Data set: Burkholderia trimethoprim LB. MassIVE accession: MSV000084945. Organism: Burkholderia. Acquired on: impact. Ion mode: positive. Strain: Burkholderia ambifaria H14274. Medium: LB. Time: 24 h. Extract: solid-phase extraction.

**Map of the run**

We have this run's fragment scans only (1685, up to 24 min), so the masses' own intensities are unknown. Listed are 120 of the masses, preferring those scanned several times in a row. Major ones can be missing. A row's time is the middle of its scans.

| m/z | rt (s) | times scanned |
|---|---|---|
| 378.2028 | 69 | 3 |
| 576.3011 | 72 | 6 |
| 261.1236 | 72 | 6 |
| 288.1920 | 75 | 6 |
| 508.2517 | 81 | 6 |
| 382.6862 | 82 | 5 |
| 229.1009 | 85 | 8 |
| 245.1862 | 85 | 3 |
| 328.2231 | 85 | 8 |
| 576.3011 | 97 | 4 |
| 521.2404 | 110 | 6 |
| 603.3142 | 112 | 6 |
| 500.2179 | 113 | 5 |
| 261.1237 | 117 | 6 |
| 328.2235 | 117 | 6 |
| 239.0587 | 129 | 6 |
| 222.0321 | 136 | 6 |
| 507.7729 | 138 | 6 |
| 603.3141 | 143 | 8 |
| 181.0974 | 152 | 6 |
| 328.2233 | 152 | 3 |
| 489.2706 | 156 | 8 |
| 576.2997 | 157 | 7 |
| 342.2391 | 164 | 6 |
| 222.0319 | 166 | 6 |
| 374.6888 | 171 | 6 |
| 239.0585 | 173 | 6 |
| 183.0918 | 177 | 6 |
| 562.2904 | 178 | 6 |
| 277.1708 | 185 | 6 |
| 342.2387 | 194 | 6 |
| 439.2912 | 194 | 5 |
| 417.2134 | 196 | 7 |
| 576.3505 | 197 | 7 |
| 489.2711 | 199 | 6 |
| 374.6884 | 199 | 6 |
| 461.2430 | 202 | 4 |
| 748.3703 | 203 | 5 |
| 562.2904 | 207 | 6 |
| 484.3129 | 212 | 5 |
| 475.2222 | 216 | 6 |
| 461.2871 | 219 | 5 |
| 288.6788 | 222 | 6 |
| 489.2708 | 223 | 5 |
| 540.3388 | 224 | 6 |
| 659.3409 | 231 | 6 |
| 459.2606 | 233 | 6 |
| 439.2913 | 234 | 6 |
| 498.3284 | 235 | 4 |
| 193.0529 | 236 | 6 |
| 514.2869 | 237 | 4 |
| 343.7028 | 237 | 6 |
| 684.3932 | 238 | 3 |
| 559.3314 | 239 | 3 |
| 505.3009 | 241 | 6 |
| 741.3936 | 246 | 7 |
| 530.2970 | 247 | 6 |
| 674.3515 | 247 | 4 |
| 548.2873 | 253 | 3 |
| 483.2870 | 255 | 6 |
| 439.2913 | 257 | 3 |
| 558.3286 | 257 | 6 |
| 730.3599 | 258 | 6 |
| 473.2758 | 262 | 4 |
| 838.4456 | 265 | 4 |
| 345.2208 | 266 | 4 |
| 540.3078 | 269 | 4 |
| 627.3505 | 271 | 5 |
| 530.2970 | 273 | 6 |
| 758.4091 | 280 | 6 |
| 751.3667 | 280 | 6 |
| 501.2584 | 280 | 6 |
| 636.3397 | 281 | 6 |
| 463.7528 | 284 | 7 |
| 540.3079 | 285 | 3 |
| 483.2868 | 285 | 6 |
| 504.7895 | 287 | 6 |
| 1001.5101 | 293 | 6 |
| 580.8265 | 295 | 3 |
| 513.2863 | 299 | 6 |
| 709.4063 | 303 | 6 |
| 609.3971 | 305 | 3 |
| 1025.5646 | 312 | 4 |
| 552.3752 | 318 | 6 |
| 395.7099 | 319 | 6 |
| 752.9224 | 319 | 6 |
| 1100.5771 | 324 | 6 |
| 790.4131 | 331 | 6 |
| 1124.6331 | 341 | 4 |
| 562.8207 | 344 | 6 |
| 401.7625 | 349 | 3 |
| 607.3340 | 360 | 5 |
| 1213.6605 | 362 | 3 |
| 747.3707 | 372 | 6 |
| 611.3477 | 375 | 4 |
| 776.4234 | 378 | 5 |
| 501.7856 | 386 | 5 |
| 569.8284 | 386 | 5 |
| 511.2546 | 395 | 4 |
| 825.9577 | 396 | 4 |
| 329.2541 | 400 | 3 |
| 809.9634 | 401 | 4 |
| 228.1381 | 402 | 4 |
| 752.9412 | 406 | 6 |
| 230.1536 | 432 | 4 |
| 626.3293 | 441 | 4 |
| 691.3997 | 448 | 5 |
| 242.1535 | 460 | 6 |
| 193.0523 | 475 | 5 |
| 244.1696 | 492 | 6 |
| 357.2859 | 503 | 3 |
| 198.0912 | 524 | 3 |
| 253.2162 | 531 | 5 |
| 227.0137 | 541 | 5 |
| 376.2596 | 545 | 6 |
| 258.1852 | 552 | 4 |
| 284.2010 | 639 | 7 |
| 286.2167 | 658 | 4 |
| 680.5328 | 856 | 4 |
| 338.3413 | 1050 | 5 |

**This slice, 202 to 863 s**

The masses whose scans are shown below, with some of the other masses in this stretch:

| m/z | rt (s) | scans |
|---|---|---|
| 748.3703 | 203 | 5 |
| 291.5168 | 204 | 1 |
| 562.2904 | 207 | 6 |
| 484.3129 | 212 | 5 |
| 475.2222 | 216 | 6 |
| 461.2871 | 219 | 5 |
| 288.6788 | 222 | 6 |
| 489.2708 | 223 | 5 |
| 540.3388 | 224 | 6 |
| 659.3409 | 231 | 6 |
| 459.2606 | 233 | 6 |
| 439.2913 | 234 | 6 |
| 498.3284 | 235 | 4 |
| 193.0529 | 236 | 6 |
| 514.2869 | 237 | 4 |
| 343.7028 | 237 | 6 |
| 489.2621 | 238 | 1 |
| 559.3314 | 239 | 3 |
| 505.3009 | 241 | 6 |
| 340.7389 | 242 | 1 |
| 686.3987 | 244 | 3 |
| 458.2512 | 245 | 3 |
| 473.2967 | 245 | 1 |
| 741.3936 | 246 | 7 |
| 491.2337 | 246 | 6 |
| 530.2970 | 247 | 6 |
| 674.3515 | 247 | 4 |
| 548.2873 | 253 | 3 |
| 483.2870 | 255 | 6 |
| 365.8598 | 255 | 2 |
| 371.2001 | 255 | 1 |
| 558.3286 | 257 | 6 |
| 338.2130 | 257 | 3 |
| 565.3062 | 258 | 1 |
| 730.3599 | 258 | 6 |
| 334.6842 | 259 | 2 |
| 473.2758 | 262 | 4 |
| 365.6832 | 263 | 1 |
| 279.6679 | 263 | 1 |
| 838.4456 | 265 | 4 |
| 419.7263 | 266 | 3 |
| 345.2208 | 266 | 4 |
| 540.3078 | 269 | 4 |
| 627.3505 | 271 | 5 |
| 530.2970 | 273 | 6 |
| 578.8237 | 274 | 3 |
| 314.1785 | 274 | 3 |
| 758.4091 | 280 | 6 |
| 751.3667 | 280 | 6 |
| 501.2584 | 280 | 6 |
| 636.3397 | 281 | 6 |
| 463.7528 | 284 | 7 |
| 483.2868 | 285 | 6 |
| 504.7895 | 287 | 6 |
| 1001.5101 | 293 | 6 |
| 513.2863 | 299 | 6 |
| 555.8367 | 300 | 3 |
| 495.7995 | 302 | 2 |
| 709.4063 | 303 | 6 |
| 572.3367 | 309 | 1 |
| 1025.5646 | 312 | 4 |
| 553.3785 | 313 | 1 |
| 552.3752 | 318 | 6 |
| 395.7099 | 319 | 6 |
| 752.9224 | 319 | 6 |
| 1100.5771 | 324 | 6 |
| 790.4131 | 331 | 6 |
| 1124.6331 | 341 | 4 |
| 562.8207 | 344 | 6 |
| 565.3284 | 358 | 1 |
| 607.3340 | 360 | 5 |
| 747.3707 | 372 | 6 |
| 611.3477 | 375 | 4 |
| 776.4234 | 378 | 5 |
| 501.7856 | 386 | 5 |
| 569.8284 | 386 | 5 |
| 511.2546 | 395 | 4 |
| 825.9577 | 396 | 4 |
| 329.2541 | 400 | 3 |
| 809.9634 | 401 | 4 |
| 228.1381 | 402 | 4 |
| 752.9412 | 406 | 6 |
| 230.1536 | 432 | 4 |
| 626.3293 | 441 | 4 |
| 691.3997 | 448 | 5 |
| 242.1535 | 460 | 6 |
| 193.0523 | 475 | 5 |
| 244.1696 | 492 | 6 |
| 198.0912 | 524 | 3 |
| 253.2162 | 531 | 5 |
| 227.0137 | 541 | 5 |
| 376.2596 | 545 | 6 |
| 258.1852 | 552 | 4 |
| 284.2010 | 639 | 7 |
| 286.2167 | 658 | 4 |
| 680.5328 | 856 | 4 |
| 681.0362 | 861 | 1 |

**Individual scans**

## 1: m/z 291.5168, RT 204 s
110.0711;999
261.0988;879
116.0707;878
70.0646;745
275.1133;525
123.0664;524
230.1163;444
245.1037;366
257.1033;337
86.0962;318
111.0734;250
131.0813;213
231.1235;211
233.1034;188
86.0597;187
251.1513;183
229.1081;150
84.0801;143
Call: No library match. Formula: undetermined. Low-mass fragments fit 86.0962 C5H12N+, 86.0597 C4H8NO+, 84.0801 C5H10N+, 70.0646 C4H8N+. Often a marker: 86.0962 (leucine or isoleucine immonium), 70.0646 (proline immonium); isomers are possible.

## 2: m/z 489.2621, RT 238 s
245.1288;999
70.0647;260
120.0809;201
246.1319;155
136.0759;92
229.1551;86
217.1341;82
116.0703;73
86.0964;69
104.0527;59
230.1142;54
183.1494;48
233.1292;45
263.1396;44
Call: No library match. Candidate ion formulas, none certain: C23H41N2O7S+, score 0.22. Low-mass fragments fit 136.0759 C8H10NO+, 120.0809 C8H10N+, 116.0703 C5H10NO2+, 86.0964 C5H12N+, 70.0647 C4H8N+. Often a marker: 120.0809 (phenylalanine immonium), 70.0647 (proline immonium); isomers are possible.

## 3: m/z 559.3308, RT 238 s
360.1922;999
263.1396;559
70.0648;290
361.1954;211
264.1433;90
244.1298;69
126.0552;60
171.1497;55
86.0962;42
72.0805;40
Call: [M+H]+ of C29H43N5O6; a weak lead is CC(C)C(N)C(=O)NC(C(=O)N1CCCC1C(=O)N1CCCC1C(=O)NC(Cc1ccccc1)C(=O)O)C(C)C or something close to it. What was isolated is the M+1 isotope of that ion. (p = 0.57)

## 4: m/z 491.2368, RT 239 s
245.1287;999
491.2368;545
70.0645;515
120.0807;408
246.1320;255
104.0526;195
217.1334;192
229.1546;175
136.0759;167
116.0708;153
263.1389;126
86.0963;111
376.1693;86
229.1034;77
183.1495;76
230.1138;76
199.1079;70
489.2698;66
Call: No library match. Candidate ion formulas, none certain: C29H35N2O3S+, score 0.20. Low-mass fragments fit 136.0759 C8H10NO+, 120.0807 C8H10N+, 116.0708 C5H10NO2+, 86.0963 C5H12N+, 70.0645 C4H8N+. Often a marker: 136.0759 (tyrosine immonium), 120.0807 (phenylalanine immonium), 70.0645 (proline immonium); isomers are possible.

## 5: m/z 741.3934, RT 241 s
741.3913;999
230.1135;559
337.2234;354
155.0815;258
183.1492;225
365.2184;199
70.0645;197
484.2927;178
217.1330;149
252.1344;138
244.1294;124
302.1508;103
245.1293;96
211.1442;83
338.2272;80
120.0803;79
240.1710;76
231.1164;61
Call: Likely formula C36H52N8O9 ([M+H]+, ion C36H53N8O9+). (p = 0.88).
Structure candidates for C36H52N8O9 [M+H]+, most likely first:
- CCC(C)C(NC(=O)C1CCCN1C(=O)CNC(=O)C1CCCN1C(=O)C(N)Cc1ccccc1)C(=O)N1CCCC1C(=O)NC(CC(N)=O)C(=O)O 47%
- none of these 53%
Fragment ions:
- m/z 70.0645 C4H8N+
- m/z 120.0803 C8H10N+
- m/z 155.0815 C7H11N2O2+
- m/z 211.1442 C11H19N2O2+
- m/z 217.1330 C13H17N2O+
- m/z 230.1135 C9H16N3O4+
- m/z 240.1710 C12H22N3O2+
- m/z 245.1293 C14H17N2O2+
- m/z 252.1344 C12H18N3O3+
- m/z 741.3913 precursor

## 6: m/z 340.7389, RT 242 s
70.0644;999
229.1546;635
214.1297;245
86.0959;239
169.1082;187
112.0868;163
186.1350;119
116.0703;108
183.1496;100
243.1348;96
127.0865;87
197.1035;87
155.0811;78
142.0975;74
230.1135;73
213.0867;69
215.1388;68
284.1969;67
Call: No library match. Formula: undetermined. Low-mass fragments fit 127.0865 C6H11N2O+, 116.0703 C5H10NO2+, 112.0868 C5H10N3+, 86.0959 C5H12N+, 70.0644 C4H8N+. Often a marker: 86.0959 (leucine or isoleucine immonium), 70.0644 (proline immonium); isomers are possible.

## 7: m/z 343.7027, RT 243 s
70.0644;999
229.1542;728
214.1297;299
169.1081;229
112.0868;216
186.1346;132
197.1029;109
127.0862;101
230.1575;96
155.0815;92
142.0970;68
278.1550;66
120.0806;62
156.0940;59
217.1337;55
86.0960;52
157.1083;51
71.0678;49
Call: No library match. Formula: undetermined. Low-mass fragments fit 142.0970 C6H12N3O+, 120.0806 C8H10N+, 112.0868 C5H10N3+, 86.0960 C5H12N+, 70.0644 C4H8N+. Often a marker: 70.0644 (proline immonium); isomers are possible.

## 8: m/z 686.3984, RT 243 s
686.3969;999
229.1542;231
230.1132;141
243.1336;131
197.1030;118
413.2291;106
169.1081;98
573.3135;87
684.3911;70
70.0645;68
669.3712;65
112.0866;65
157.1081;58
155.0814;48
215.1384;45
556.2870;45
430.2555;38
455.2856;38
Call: Likely formula C33H51N9O7 ([M+H]+, ion C33H52N9O7+). (p = 0.89).
Structure candidates for C33H51N9O7 [M+H]+, most likely first:
- CCC(C)C(NC(=O)C1CCCN1C(=O)C(Cc1ccccc1)NC(=O)C1CCCN1C(=O)CNC(=O)C(N)CCCNC(=N)N)C(=O)O 47%
- none of these 53%
Fragment ions:
- m/z 70.0645 C4H8N+
- m/z 112.0866 C5H10N3+
- m/z 155.0814 C7H11N2O2+
- m/z 157.1081 C6H13N4O+
- m/z 169.1081 C7H13N4O+
- m/z 197.1030 C8H13N4O2+
- m/z 215.1384 C10H19N2O3+
- m/z 229.1542 C11H21N2O3+
- m/z 230.1132 C9H16N3O4+
- m/z 243.1336 C11H19N2O4+
- m/z 556.2870 C27H38N7O6+
- m/z 573.3135 C27H41N8O6+
- m/z 669.3712 C33H49N8O7+ loss of NH3

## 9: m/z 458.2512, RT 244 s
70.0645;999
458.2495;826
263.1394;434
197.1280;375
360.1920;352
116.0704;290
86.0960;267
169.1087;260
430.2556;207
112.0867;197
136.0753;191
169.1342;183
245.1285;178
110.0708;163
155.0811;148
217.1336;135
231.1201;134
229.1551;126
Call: Likely formula C22H31N7O4 ([M+H]+, ion C22H32N7O4+). (p = 0.85). Class: Carboxylic acids and derivatives. A better scan would help confirm this.
Fragment ions:
- m/z 70.0645 C4H8N+
- m/z 86.0960 C5H12N+
- m/z 110.0708 C5H8N3+
- m/z 112.0867 C5H10N3+
- m/z 116.0704 C5H10NO2+
- m/z 136.0753 C8H10NO+
- m/z 155.0811 C7H11N2O2+
- m/z 169.1087 C7H13N4O+
- m/z 169.1342 C9H17N2O+
- m/z 197.1280 C10H17N2O2+
- m/z 217.1336 C13H17N2O+
- m/z 229.1551 C11H21N2O3+
- m/z 231.1201 C7H15N6O3+
- m/z 245.1285 C14H17N2O2+
- m/z 263.1394 C14H19N2O3+
- m/z 430.2556 C21H32N7O3+ loss of CO
- m/z 458.2495 precursor

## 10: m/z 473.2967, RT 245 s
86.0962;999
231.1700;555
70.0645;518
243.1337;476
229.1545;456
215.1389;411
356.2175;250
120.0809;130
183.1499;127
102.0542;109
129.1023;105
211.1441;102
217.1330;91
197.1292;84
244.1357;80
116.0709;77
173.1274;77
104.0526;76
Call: Likely formula C22H40N4O7 ([M+H]+, ion C22H41N4O7+). (p = 0.73).
Fragment ions:
- m/z 70.0645 C4H8N+
- m/z 86.0962 C5H12N+
- m/z 102.0542 C4H8NO2+
- m/z 116.0709 C5H10NO2+
- m/z 120.0809 C8H10N+
- m/z 129.1023 C6H13N2O+
- m/z 173.1274 C8H17N2O2+
- m/z 197.1292 C10H17N2O2+
- m/z 211.1441 C11H19N2O2+
- m/z 215.1389 C10H19N2O3+
- m/z 217.1330 C13H17N2O+
- m/z 229.1545 C11H21N2O3+
- m/z 231.1700 C11H23N2O3+
- m/z 243.1337 C11H19N2O4+
- m/z 356.2175 C17H30N3O5+

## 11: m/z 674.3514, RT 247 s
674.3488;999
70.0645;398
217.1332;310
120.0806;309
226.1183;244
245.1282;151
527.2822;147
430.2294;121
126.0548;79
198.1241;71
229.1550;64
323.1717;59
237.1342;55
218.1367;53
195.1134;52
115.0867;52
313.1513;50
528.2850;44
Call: Likely CC(C)C(NC(=O)C(CO)NC(=O)C(CCC(N)=O)NC(=O)C1CCCN1C(=O)C1CCCN1C(=O)C(N)Cc1ccccc1)C(=O)O or a close isomer (C32H47N7O9, [M+H]+). (p = 0.77).
Fragment ions:
- m/z 70.0645 C4H8N+
- m/z 115.0867 C5H11N2O+
- m/z 120.0806 C8H10N+
- m/z 126.0548 C6H8NO2+
- m/z 195.1134 C10H15N2O2+
- m/z 198.1241 C9H16N3O2+
- m/z 217.1332 C13H17N2O+
- m/z 226.1183 C10H16N3O3+
- m/z 229.1550 C11H21N2O3+
- m/z 245.1282 C14H17N2O2+
- m/z 313.1513 C13H21N4O5+
- m/z 323.1717 C15H23N4O4+
- m/z 430.2294 C18H32N5O7+
- m/z 527.2822 C23H39N6O8+
- m/z 674.3488 precursor

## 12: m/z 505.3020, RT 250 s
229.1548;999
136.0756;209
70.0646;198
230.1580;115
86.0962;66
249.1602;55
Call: [M+H]+ of C26H40N4O6; a weak lead is CCC(C)C(NC(=O)C1CCCN1C(=O)C(NC(=O)C(N)Cc1ccc(O)cc1)C(C)CC)C(=O)O or something close to it. (p = 0.53).
Fragment ions:
- m/z 70.0646 C4H8N+
- m/z 86.0962 C5H12N+
- m/z 136.0756 C8H10NO+
- m/z 229.1548 C11H21N2O3+
- m/z 249.1602 C14H21N2O2+

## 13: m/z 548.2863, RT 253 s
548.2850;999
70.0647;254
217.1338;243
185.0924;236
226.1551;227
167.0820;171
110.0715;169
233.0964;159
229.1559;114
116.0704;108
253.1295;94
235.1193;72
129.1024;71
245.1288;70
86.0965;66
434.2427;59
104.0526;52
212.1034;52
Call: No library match. Formula: undetermined. Low-mass fragments fit 129.1024 C6H13N2O+, 116.0704 C5H10NO2+, 86.0965 C5H12N+, 70.0647 C4H8N+. Often a marker: 86.0965 (leucine or isoleucine immonium), 70.0647 (proline immonium); isomers are possible.

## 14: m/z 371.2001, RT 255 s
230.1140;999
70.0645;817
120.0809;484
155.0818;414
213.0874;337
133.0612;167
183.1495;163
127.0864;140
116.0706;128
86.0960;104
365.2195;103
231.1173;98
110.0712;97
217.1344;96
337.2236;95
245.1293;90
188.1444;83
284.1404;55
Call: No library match. Formula: undetermined. Low-mass fragments fit 127.0864 C6H11N2O+, 120.0809 C8H10N+, 116.0706 C5H10NO2+, 110.0712 C5H8N3+, 86.0960 C5H12N+, 70.0645 C4H8N+. Often a marker: 120.0809 (phenylalanine immonium), 70.0645 (proline immonium); isomers are possible.

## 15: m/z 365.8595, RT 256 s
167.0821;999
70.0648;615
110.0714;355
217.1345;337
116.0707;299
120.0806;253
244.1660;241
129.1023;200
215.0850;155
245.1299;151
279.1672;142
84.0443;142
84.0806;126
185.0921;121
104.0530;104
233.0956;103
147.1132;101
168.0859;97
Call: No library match. Formula: undetermined. Low-mass fragments fit 129.1023 C6H13N2O+, 120.0806 C8H10N+, 116.0707 C5H10NO2+, 84.0806 C5H10N+, 84.0443 C4H6NO+, 70.0648 C4H8N+. Often a marker: 120.0806 (phenylalanine immonium), 70.0648 (proline immonium); isomers are possible.

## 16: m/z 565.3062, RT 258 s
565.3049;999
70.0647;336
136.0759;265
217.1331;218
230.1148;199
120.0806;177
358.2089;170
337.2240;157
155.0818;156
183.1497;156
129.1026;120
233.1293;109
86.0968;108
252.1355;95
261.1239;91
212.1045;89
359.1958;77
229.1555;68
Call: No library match. Formula: undetermined. Low-mass fragments fit 136.0759 C8H10NO+, 129.1026 C6H13N2O+, 120.0806 C8H10N+, 86.0968 C5H12N+, 70.0647 C4H8N+. Often a marker: 136.0759 (tyrosine immonium), 120.0806 (phenylalanine immonium), 86.0968 (leucine or isoleucine immonium); isomers are possible.

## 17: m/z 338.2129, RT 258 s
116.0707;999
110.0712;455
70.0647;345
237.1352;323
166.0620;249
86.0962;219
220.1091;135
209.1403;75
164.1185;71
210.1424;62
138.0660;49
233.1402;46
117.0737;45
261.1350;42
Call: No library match. Formula: undetermined. Low-mass fragments fit 116.0707 C5H10NO2+, 110.0712 C5H8N3+, 86.0962 C5H12N+, 70.0647 C4H8N+. Often a marker: 110.0712 (histidine immonium), 86.0962 (leucine or isoleucine immonium), 70.0647 (proline immonium); isomers are possible.

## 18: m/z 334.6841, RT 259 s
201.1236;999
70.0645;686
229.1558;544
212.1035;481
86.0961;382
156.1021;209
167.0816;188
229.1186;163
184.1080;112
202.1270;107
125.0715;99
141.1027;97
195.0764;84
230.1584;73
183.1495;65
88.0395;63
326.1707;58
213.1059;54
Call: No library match. Formula: undetermined. Low-mass fragments fit 125.0715 C6H9N2O+, 88.0395 C3H6NO2+, 86.0961 C5H12N+, 70.0645 C4H8N+. Often a marker: 86.0961 (leucine or isoleucine immonium), 70.0645 (proline immonium); isomers are possible.

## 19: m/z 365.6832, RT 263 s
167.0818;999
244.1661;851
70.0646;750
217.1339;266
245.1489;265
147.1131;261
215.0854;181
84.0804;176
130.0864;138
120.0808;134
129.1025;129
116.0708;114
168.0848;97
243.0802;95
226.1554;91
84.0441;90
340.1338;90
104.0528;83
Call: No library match. Formula: undetermined. Low-mass fragments fit 130.0864 C6H12NO2+, 129.1025 C6H13N2O+, 120.0808 C8H10N+, 116.0708 C5H10NO2+, 84.0804 C5H10N+, 84.0441 C4H6NO+, 70.0646 C4H8N+. Often a marker: 84.0804 (lysine or pipecolate immonium), 70.0646 (proline immonium); isomers are possible.

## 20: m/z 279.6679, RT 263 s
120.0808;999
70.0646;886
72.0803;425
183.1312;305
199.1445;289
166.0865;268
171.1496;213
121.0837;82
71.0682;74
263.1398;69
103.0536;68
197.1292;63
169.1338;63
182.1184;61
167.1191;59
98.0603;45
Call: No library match. Formula: undetermined. Low-mass fragments fit 72.0803 C4H10N+, 70.0646 C4H8N+. Often a marker: 70.0646 (proline immonium); isomers are possible.

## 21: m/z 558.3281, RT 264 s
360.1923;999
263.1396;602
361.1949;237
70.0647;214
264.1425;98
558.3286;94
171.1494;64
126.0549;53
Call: Likely CC(C)C(N)C(=O)NC(C(=O)N1CCCC1C(=O)N1CCCC1C(=O)NC(Cc1ccccc1)C(=O)O)C(C)C or a close isomer (C29H43N5O6, [M+H]+). (p = 0.79).
Fragment ions:
- m/z 70.0647 C4H8N+
- m/z 126.0549 C6H8NO2+
- m/z 171.1494 C9H19N2O+
- m/z 263.1396 C14H19N2O3+
- m/z 360.1923 C19H26N3O4+
- m/z 558.3286 precursor

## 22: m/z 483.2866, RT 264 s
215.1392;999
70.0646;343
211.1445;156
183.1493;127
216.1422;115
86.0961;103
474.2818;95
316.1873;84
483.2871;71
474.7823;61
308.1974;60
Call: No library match. Formula: undetermined. Low-mass fragments fit 86.0961 C5H12N+, 70.0646 C4H8N+. Often a marker: 70.0646 (proline immonium); isomers are possible.

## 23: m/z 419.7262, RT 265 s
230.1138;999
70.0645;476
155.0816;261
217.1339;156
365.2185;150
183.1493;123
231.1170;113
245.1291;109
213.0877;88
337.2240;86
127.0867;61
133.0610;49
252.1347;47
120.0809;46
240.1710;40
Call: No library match. Formula: undetermined. Low-mass fragments fit 155.0816 C7H11N2O2+, 127.0867 C6H11N2O+, 70.0645 C4H8N+. Often a marker: 70.0645 (proline immonium); isomers are possible.

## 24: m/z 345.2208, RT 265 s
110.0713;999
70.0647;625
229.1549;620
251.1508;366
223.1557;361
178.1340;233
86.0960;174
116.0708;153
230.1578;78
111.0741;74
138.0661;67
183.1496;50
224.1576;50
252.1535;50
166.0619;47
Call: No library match. Formula: undetermined. Low-mass fragments fit 138.0661 C6H8N3O+, 116.0708 C5H10NO2+, 86.0960 C5H12N+, 70.0647 C4H8N+. Often a marker: 86.0960 (leucine or isoleucine immonium), 70.0647 (proline immonium); isomers are possible.

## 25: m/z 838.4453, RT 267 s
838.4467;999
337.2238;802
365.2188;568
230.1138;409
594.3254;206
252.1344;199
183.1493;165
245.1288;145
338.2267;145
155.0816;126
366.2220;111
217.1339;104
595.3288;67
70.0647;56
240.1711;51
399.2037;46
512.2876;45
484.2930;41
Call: [M+H]+ of C41H59N9O10; a weak lead is CCC(C)C(NC(=O)C1CCCN1C(=O)CNC(=O)C1CCCN1C(=O)C(Cc1ccccc1)NC(=O)C1CCCN1)C(=O)N1CCCC1C(=O)NC(CC(N)=O)C(=O)O or something close to it. (p = 0.51). Class: Peptidomimetics.
Fragment ions:
- m/z 70.0647 C4H8N+
- m/z 155.0816 C7H11N2O2+
- m/z 217.1339 C13H17N2O+
- m/z 240.1711 C12H22N3O2+
- m/z 245.1288 C14H17N2O2+
- m/z 252.1344 C12H18N3O3+
- m/z 337.2238 C17H29N4O3+
- m/z 838.4467 precursor

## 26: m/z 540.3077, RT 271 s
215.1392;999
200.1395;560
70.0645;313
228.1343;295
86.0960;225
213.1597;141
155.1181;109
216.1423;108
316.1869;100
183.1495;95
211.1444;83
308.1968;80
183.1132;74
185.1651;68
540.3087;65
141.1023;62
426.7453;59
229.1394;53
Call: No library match. Formula: undetermined. Low-mass fragments fit 155.1181 C8H15N2O+, 141.1023 C7H13N2O+, 86.0960 C5H12N+, 70.0645 C4H8N+. Often a marker: 86.0960 (leucine or isoleucine immonium), 70.0645 (proline immonium); isomers are possible.

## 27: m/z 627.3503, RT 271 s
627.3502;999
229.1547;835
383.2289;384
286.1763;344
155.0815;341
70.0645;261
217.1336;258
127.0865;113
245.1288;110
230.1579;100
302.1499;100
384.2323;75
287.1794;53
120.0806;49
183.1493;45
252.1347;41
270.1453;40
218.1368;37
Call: Likely Isoleucine, L-prolyl-phenylalanyl-prolylglycyl-prolyl-, CCC(C)C(NC(=O)C1CCCN1C(=O)CNC(=O)C1CCCN1C(=O)C(Cc1ccccc1)NC(=O)C1CCCN1)C(=O)O or a close isomer (C32H46N6O7, [M+H]+). (p = 0.70). Class: Polypeptides.
Fragment ions:
- m/z 70.0645 C4H8N+
- m/z 120.0806 C8H10N+
- m/z 127.0865 C6H11N2O+
- m/z 155.0815 C7H11N2O2+
- m/z 217.1336 C13H17N2O+
- m/z 229.1547 C11H21N2O3+
- m/z 245.1288 C14H17N2O2+
- m/z 252.1347 C12H18N3O3+
- m/z 270.1453 C12H20N3O4+
- m/z 286.1763 C13H24N3O4+
- m/z 302.1499 C16H20N3O3+
- m/z 383.2289 C18H31N4O5+
- m/z 627.3502 precursor

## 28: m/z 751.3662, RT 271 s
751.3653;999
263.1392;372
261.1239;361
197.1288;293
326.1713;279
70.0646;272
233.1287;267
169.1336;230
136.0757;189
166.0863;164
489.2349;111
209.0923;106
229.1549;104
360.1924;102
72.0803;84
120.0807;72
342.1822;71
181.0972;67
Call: Likely CC(C)C(NC(=O)C1CCCN1C(=O)C(N)Cc1ccc(O)cc1)C(=O)NC(CCC(=O)O)C(=O)N1CCCC1C(=O)NC(Cc1ccccc1)C(=O)O or a close isomer (C38H50N6O10, [M+H]+). (p = 0.72).
Fragment ions:
- m/z 70.0646 C4H8N+
- m/z 72.0803 C4H10N+
- m/z 120.0807 C8H10N+
- m/z 136.0757 C8H10NO+
- m/z 166.0863 C9H12NO2+
- m/z 169.1336 C9H17N2O+
- m/z 181.0972 C9H13N2O2+
- m/z 197.1288 C10H17N2O2+
- m/z 209.0923 C10H13N2O3+
- m/z 229.1549 C11H21N2O3+
- m/z 233.1287 C13H17N2O2+
- m/z 261.1239 C14H17N2O3+
- m/z 263.1392 C14H19N2O3+
- m/z 326.1713 C15H24N3O5+
- m/z 360.1924 C19H26N3O4+
- m/z 489.2349 C24H33N4O7+
- m/z 751.3653 precursor

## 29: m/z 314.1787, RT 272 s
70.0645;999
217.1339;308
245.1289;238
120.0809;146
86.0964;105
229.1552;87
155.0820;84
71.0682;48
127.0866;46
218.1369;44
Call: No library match. Formula: undetermined. Low-mass fragments fit 120.0809 C8H10N+, 86.0964 C5H12N+, 70.0645 C4H8N+. Often a marker: 70.0645 (proline immonium); isomers are possible.

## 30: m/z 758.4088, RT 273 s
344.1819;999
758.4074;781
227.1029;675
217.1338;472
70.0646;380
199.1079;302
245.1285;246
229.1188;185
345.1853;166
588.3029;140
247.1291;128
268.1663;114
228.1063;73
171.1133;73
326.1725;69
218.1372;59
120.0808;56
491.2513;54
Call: Likely formula C37H55N7O10 ([M+H]+, ion C37H56N7O10+). (p = 0.85).
Structure candidates for C37H55N7O10 [M+H]+, most likely first:
- CC(NC(=O)C(N)C(C)C)C(=O)N1CCCC1C(=O)NC(Cc1ccccc1)C(=O)N1CCCC1C(=O)NC(CCC(=O)O)C(=O)NC(C(=O)O)C(C)C (in silico) 22%
- none of these 78%
Fragment ions:
- m/z 70.0646 C4H8N+
- m/z 120.0808 C8H10N+
- m/z 171.1133 C8H15N2O2+
- m/z 199.1079 C9H15N2O3+
- m/z 217.1338 C13H17N2O+
- m/z 245.1285 C14H17N2O2+
- m/z 268.1663 C13H22N3O3+
- m/z 326.1725 C16H20N7O+
- m/z 588.3029 C29H42N5O8+
- m/z 758.4074 precursor

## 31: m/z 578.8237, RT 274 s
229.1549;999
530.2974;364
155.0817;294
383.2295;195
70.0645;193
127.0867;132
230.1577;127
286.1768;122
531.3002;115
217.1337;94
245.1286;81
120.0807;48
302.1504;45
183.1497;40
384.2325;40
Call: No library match. Formula: undetermined. Low-mass fragments fit 155.0817 C7H11N2O2+, 127.0867 C6H11N2O+, 70.0645 C4H8N+. Often a marker: 70.0645 (proline immonium); isomers are possible.

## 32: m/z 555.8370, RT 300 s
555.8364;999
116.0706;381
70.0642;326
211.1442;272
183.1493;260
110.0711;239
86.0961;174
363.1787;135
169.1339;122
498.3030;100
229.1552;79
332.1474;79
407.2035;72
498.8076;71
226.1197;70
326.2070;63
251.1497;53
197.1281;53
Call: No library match. Formula: undetermined. Low-mass fragments fit 169.1339 C9H17N2O+, 116.0706 C5H10NO2+, 110.0711 C5H8N3+, 86.0961 C5H12N+. Often a marker: 110.0711 (histidine immonium), 86.0961 (leucine or isoleucine immonium); isomers are possible.

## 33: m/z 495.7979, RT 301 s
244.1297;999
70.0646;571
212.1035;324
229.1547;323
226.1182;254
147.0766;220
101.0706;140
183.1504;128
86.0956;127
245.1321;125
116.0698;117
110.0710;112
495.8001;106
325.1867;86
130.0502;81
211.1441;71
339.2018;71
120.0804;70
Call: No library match. Formula: undetermined. Low-mass fragments fit 147.0766 C5H11N2O3+, 130.0502 C5H8NO3+, 120.0804 C8H10N+, 116.0698 C5H10NO2+, 110.0710 C5H8N3+, 101.0706 C4H9N2O+, 86.0956 C5H12N+, 70.0646 C4H8N+. Often a marker: 70.0646 (proline immonium); isomers are possible.

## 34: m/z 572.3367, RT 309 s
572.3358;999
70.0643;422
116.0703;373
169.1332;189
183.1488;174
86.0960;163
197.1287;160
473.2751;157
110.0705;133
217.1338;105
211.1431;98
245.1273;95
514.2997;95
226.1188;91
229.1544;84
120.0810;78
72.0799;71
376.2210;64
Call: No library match. Formula: undetermined. Low-mass fragments fit 120.0810 C8H10N+, 116.0703 C5H10NO2+, 110.0705 C5H8N3+, 86.0960 C5H12N+, 72.0799 C4H10N+, 70.0643 C4H8N+. Often a marker: 120.0810 (phenylalanine immonium), 110.0705 (histidine immonium), 86.0960 (leucine or isoleucine immonium); isomers are possible.

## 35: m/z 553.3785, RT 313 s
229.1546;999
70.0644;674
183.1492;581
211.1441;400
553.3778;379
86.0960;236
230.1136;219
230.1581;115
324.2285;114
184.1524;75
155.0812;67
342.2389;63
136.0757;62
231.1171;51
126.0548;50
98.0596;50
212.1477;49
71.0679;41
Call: Likely formula C28H49N5O6 ([M+H]+, ion C28H50N5O6+). What was isolated is the M+1 isotope of that ion. (p = 0.92)

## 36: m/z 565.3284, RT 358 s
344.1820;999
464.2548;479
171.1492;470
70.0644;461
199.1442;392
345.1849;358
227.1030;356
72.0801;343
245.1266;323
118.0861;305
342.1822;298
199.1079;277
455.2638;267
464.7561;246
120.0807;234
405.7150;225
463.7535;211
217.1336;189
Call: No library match. Formula: undetermined. Low-mass fragments fit 171.1492 C9H19N2O+, 120.0807 C8H10N+, 118.0861 C5H12NO2+, 72.0801 C4H10N+, 70.0644 C4H8N+. Often a marker: 120.0807 (phenylalanine immonium), 70.0644 (proline immonium); isomers are possible.

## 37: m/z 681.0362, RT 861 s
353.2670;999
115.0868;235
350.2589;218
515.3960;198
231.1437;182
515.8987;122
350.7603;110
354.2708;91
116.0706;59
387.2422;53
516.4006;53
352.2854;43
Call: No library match. Formula: undetermined. Low-mass fragments fit 116.0706 C5H10NO2+, 115.0868 C5H11N2O+.

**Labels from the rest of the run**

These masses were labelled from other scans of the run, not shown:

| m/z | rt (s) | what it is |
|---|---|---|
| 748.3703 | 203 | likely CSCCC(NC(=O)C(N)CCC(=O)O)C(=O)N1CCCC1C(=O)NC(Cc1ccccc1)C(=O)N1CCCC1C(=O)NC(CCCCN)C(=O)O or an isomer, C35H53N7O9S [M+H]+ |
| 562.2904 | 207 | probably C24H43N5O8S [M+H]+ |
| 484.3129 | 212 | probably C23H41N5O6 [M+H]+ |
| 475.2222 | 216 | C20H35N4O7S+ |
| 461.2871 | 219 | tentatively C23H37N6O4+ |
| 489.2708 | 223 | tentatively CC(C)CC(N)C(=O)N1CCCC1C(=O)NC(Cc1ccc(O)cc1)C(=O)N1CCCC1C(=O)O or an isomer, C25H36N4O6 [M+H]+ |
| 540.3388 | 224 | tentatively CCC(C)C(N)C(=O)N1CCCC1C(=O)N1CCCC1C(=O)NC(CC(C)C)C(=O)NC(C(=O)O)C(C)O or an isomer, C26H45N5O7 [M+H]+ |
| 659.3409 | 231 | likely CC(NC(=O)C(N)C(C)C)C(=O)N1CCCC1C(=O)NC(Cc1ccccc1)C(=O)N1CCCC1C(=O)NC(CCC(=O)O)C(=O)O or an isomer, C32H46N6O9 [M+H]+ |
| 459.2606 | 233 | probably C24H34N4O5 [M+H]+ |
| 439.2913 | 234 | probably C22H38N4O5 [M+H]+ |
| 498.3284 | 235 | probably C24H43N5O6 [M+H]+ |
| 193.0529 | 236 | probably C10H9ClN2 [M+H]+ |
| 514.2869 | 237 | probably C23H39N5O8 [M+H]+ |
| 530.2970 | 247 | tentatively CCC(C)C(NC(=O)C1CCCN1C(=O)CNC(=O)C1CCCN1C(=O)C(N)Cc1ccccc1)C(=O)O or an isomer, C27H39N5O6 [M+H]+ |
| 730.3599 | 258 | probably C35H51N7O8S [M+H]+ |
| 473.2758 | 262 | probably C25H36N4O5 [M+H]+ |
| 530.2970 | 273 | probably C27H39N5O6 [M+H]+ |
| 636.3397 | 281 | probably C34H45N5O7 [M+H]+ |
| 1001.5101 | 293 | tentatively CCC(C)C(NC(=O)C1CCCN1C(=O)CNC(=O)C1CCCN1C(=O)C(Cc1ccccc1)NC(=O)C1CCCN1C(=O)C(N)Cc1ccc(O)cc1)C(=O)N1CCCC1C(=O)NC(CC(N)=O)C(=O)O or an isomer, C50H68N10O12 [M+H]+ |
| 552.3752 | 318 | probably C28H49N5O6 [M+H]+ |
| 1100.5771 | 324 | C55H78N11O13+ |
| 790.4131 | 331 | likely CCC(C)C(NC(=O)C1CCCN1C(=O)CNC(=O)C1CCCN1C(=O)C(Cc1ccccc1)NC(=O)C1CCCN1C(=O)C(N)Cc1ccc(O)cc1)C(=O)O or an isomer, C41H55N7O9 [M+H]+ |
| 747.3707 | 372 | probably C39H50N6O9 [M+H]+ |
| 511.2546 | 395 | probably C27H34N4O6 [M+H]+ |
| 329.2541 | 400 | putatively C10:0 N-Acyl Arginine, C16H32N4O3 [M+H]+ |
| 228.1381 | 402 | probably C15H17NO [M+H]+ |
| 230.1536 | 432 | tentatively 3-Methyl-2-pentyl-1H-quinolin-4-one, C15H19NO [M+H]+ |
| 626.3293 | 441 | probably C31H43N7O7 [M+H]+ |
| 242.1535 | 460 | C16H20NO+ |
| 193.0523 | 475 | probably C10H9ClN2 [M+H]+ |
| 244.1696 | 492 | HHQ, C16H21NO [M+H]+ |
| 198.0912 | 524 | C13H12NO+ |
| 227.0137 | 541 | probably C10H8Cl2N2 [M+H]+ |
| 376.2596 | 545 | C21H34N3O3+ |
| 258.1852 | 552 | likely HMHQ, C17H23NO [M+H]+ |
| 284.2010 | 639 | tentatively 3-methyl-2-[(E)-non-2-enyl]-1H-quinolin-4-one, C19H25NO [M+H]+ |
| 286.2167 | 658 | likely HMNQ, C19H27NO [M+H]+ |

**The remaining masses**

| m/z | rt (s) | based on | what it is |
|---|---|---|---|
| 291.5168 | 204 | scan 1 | no label |
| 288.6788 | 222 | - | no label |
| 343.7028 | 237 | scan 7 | no label |
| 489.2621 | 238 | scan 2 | no label |
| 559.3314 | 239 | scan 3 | perhaps an isotope peak of C29H44N5O6+ |
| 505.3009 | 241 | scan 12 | tentatively CCC(C)C(NC(=O)C1CCCN1C(=O)C(NC(=O)C(N)Cc1ccc(O)cc1)C(C)CC)C(=O)O or an isomer, C26H40N4O6 [M+H]+ |
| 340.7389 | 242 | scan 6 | no label |
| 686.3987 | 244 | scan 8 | probably C33H51N9O7 [M+H]+ |
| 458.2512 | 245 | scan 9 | probably C22H31N7O4 [M+H]+ |
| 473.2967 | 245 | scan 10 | probably C22H40N4O7 [M+H]+ |
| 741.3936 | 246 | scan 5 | probably C36H52N8O9 [M+H]+ |
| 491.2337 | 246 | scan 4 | no label |
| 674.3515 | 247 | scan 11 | likely CC(C)C(NC(=O)C(CO)NC(=O)C(CCC(N)=O)NC(=O)C1CCCN1C(=O)C1CCCN1C(=O)C(N)Cc1ccccc1)C(=O)O or an isomer, C32H47N7O9 [M+H]+ |
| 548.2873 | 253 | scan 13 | no label |
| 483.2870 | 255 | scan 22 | no label |
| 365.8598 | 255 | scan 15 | no label |
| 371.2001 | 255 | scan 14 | no label |
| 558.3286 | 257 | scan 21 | likely CC(C)C(N)C(=O)NC(C(=O)N1CCCC1C(=O)N1CCCC1C(=O)NC(Cc1ccccc1)C(=O)O)C(C)C or an isomer, C29H43N5O6 [M+H]+ |
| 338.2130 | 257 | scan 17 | no label |
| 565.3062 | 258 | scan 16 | no label |
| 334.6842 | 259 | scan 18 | no label |
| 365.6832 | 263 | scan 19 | no label |
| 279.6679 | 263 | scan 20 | no label |
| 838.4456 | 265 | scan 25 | tentatively CCC(C)C(NC(=O)C1CCCN1C(=O)CNC(=O)C1CCCN1C(=O)C(Cc1ccccc1)NC(=O)C1CCCN1)C(=O)N1CCCC1C(=O)NC(CC(N)=O)C(=O)O or an isomer, C41H59N9O10 [M+H]+ |
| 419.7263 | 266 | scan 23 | no label |
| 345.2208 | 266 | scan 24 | no label |
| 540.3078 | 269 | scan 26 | no label |
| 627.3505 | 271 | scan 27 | likely Isoleucine, L-prolyl-phenylalanyl-prolylglycyl-prolyl- or an isomer, C32H46N6O7 [M+H]+ |
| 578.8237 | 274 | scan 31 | no label |
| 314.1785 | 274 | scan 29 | no label |
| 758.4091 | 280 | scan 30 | probably C37H55N7O10 [M+H]+ |
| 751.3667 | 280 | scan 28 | likely CC(C)C(NC(=O)C1CCCN1C(=O)C(N)Cc1ccc(O)cc1)C(=O)NC(CCC(=O)O)C(=O)N1CCCC1C(=O)NC(Cc1ccccc1)C(=O)O or an isomer, C38H50N6O10 [M+H]+ |
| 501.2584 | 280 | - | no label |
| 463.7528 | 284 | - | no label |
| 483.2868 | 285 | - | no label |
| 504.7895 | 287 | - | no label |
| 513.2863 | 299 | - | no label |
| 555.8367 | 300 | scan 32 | no label |
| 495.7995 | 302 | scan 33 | no label |
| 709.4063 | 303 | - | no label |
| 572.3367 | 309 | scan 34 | no label |
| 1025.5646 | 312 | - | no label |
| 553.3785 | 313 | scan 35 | perhaps an isotope peak of C28H50N5O6+ |
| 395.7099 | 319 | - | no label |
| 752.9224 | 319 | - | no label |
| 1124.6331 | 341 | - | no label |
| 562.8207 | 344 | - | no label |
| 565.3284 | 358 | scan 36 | no label |
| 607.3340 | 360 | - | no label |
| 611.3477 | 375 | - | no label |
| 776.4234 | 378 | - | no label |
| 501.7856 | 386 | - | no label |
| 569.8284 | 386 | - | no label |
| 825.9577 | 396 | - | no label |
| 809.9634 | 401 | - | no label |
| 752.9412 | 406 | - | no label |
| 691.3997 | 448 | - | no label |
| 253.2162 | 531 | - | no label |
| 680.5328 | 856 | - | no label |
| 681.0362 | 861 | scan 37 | no label |